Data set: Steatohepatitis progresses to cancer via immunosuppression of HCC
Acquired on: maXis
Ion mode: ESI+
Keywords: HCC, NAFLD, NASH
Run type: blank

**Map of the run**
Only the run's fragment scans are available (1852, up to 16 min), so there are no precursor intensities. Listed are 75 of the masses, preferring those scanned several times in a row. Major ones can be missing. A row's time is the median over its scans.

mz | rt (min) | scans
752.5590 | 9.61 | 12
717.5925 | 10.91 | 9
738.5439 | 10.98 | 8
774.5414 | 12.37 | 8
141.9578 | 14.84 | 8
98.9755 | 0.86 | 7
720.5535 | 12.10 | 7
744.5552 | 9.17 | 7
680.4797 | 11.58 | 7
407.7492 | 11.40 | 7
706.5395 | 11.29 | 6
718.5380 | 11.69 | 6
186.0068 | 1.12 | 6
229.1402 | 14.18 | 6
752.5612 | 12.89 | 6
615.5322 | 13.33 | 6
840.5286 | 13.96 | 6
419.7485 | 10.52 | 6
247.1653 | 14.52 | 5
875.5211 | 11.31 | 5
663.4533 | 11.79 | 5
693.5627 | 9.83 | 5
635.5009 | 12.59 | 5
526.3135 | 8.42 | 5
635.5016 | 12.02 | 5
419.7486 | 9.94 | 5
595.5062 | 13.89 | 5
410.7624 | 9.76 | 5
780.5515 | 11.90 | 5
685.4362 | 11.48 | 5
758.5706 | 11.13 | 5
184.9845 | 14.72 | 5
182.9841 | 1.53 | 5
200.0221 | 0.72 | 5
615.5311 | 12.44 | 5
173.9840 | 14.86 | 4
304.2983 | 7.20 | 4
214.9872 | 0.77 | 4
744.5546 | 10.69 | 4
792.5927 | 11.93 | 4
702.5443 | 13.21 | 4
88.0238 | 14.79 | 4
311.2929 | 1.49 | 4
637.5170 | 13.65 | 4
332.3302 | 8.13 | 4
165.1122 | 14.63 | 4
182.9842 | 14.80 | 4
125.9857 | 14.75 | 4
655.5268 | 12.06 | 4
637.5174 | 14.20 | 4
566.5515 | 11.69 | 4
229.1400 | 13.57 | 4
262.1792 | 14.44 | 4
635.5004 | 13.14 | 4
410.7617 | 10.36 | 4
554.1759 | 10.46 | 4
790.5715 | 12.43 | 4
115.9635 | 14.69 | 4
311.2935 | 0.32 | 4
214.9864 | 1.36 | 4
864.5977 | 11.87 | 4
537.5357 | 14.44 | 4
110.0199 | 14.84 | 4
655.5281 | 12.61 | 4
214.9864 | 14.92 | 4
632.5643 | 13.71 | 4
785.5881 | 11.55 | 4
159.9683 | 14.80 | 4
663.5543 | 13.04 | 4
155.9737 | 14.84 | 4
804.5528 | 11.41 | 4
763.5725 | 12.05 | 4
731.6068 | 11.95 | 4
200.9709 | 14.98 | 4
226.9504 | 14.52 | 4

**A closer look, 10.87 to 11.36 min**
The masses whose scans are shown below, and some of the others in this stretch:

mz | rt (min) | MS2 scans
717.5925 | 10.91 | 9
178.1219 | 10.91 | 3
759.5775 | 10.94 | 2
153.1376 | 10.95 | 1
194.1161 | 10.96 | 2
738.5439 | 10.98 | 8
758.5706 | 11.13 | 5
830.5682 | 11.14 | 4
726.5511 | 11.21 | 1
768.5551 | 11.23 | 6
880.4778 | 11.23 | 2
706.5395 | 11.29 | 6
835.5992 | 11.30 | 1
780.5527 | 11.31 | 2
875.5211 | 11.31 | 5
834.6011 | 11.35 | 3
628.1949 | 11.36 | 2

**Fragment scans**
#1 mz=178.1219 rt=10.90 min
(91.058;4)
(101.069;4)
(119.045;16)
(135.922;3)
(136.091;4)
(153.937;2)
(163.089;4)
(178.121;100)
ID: Ion formula probably C11H16NO+.

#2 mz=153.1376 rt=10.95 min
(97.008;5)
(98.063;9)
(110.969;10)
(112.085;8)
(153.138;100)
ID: Ion formula probably C9H17N2+. A better scan would help confirm this.

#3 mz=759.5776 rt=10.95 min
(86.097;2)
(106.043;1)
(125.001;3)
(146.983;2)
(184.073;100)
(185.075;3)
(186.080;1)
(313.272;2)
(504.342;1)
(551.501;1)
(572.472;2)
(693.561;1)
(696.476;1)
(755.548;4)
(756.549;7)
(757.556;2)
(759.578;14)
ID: Probably PC 34:2, C42H80NO8P, as [M+H]+. The selected precursor is its M+1 isotope peak.

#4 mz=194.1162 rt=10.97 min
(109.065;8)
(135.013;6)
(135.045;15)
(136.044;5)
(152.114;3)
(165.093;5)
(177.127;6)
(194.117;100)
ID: The ion is C11H16NO2+. A better scan would help confirm this.

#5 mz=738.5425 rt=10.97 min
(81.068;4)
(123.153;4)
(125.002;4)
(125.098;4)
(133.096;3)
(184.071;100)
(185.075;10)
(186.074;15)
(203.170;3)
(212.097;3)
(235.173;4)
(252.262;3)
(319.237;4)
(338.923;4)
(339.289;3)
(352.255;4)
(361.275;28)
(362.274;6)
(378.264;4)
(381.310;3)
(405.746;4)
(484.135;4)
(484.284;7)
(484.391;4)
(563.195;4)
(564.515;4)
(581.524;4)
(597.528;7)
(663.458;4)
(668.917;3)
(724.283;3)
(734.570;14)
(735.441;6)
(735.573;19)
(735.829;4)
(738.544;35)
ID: Ion formula probably C42H77NO7P+. Likely class: Glycerophospholipids.
Annotated peaks: 738.544 C42H77NO7P+ (precursor); 597.528 C40H69O3+; 484.284 C25H43NO6P+; 378.264 C22H36NO4+; 361.275 C23H37O3+; 184.071 C5H15NO4P+

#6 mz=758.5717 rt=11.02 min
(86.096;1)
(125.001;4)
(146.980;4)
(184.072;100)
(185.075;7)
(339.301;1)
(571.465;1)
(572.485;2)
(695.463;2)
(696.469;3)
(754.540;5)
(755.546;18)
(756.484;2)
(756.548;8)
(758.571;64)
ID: A weak lead: PC 34:2, C42H80NO8P, [M+H]+.
Annotated peaks: 758.571 C42H81NO8P+ (precursor); 184.072 C5H15NO4P+; 125.001 C2H6O4P+

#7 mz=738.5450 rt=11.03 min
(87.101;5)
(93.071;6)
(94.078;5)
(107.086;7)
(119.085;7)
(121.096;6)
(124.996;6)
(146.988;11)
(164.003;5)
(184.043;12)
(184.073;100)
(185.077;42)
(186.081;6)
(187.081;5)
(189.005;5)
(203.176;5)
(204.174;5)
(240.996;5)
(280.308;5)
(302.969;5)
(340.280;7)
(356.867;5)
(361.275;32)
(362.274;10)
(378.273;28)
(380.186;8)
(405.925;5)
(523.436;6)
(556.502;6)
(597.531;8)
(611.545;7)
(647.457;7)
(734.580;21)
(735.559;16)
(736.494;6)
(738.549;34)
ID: Ion formula probably C42H77NO7P+. Likely class: Glycerophospholipids.
Annotated peaks: 738.549 C42H77NO7P+ (precursor); 611.545 C41H71O3+; 378.273 C19H41NO4P+; 361.275 C23H37O3+; 204.174 C14H22N+; 184.073 C5H15NO4P+; 119.085 C9H11+; 107.086 C8H11+; 93.071 C7H9+

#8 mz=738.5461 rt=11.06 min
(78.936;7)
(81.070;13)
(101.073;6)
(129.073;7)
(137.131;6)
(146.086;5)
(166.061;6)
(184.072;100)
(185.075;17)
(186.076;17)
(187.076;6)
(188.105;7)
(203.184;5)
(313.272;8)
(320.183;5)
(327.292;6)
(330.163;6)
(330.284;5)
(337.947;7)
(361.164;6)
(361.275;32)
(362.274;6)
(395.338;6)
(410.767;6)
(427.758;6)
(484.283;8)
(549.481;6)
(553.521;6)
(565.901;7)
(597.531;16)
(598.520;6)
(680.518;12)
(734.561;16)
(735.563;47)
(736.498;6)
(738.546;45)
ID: Ion formula probably C42H77NO7P+.
Annotated peaks: 738.546 C42H77NO7P+ (precursor); 598.520 C39H68NO3+; 553.521 C35H69O4+; 484.283 C25H43NO6P+; 361.275 C23H37O3+; 313.272 C19H37O3+; 188.105 C12H14NO+; 187.076 C12H11O2+; 184.072 C5H15NO4P+; 166.061 C5H13NO3P+; 137.131 C10H17+; 81.070 C6H9+

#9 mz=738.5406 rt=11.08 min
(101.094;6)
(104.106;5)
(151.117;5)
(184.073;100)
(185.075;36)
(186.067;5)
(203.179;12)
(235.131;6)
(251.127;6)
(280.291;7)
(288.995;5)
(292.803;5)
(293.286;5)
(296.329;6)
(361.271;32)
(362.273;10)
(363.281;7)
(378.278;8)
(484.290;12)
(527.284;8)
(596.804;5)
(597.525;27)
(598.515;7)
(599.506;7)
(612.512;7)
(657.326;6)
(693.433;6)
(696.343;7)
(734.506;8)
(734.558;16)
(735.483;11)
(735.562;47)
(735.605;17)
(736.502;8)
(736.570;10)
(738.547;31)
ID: Ion formula probably C42H77NO7P+. Likely class: Glycerophospholipids.
Annotated peaks: 738.547 C42H77NO7P+ (precursor); 612.512 C36H71NO4P+; 599.506 C39H67O4+; 597.525 C40H69O3+; 361.271 C23H37O3+; 296.329 C20H42N+; 293.286 C20H37O+; 251.127 C14H19O4+; 235.131 C14H19O3+; 203.179 C15H23+; 184.073 C5H15NO4P+; 104.106 C5H14NO+

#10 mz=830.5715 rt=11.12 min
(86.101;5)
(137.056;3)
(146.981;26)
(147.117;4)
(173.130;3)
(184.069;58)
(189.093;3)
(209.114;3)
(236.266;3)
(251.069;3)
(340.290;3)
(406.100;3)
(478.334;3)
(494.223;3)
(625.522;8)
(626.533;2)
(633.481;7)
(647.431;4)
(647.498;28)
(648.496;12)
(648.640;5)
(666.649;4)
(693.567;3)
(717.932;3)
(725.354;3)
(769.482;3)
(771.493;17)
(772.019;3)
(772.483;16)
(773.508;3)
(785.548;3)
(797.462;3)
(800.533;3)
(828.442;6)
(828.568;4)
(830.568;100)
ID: Ion formula probably C46H82NNaO8P+. Likely class: Glycerophospholipids. A better scan would help confirm this.
Annotated peaks: 830.568 C46H82NNaO8P+ (precursor); 785.548 C45H79NaO7P+; 773.508 C43H75NaO8P+; 772.483 C42H72NNaO8P+; 771.493 C43H73NaO8P+; 494.223 C23H38NNaO7P+; 209.114 C10H18NaO3+; 189.093 C12H13O2+; 147.117 C11H15+; 146.981 C2H5NaO4P+; 137.056 C6H10NaO2+

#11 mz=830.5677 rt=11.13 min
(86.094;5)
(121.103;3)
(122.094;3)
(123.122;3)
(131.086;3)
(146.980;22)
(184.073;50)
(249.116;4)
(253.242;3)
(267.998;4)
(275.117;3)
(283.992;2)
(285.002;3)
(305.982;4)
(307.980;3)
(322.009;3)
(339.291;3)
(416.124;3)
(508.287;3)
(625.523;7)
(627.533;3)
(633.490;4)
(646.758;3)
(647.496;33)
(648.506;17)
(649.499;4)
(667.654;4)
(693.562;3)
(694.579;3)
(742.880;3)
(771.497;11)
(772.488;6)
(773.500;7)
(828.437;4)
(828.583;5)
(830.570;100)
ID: The ion is C46H82NNaO8P+. Likely class: Glycerophospholipids. A better scan would help confirm this.
Annotated peaks: 830.570 C46H82NNaO8P+ (precursor); 772.488 C42H72NNaO8P+; 771.497 C43H73NaO8P+; 339.291 C21H39O3+; 146.980 C2H5NaO4P+; 131.086 C10H11+; 122.094 C6H13NNa+; 121.103 C9H13+

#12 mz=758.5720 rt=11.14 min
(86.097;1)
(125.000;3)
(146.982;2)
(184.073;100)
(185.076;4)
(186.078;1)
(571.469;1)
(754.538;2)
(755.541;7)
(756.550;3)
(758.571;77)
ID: A weak lead: PC 34:2, C42H80NO8P, [M+H]+.
Annotated peaks: 758.571 C42H81NO8P+ (precursor); 184.073 C5H15NO4P+

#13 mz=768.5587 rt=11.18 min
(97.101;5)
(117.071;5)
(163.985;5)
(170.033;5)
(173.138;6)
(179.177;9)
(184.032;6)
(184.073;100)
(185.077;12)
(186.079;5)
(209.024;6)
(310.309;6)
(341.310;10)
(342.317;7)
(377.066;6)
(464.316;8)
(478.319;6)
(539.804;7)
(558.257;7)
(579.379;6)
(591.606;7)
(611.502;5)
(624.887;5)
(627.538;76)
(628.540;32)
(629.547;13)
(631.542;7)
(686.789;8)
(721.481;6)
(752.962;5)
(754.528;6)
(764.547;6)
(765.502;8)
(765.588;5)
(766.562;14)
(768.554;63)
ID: Ion formula probably C43H79NO8P+. Likely class: Glycerophospholipids.
Annotated peaks: 768.554 C43H79NO8P+ (precursor); 631.542 C37H76O5P+; 627.538 C41H71O4+; 591.606 C40H79O2+; 579.379 C33H56O6P+; 464.316 C23H47NO6P+; 342.317 C24H40N+; 310.309 C20H40NO+; 184.073 C5H15NO4P+; 117.071 C9H9+; 97.101 C7H13+

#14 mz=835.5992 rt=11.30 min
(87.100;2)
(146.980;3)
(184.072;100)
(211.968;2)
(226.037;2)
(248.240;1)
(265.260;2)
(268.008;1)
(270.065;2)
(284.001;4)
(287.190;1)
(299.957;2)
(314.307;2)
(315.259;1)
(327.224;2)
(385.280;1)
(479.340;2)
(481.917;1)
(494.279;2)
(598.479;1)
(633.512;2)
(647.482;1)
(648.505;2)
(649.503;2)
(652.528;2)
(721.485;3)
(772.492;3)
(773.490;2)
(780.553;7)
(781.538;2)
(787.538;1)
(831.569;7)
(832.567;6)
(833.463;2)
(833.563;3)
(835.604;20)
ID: A weak lead: PC 40:6, C48H84NO8P, [M+H]+. The selected precursor is its M+1 isotope peak.

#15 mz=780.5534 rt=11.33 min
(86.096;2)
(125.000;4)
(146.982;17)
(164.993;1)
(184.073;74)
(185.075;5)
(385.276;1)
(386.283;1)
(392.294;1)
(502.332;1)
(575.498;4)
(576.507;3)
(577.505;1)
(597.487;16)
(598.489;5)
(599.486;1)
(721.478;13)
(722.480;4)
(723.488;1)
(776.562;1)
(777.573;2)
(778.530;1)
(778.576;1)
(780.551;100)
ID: Ion formula probably C42H80NNaO8P+. Likely class: Glycerophospholipids.
Annotated peaks: 780.551 C42H80NNaO8P+ (precursor); 721.478 C39H71NaO8P+; 146.982 C2H5NaO4P+

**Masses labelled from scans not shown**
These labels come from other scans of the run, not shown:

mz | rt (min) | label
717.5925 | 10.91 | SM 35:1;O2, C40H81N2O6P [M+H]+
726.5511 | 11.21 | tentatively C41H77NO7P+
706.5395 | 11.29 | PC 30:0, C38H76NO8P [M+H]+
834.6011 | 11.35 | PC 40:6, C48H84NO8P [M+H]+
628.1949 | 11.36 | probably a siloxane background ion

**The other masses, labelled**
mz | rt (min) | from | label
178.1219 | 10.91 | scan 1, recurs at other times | tentatively C11H16NO+ (perhaps background, or a peak's tail)
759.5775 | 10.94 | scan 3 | perhaps an isotope peak of C42H81NO8P+
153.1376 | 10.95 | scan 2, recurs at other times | tentatively C9H17N2+ (perhaps background, or a peak's tail)
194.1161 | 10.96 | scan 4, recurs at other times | probably C11H16NO2+ (perhaps background, or a peak's tail)
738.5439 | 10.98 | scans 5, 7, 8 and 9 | tentatively C42H77NO7P+
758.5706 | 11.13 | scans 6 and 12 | tentatively PC 34:2, C42H80NO8P [M+H]+
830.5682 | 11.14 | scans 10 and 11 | tentatively C46H82NNaO8P+
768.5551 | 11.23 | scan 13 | tentatively C43H79NO8P+
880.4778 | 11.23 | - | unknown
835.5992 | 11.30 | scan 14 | perhaps an isotope peak of C48H85NO8P+
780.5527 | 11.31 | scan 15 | tentatively C42H80NNaO8P+
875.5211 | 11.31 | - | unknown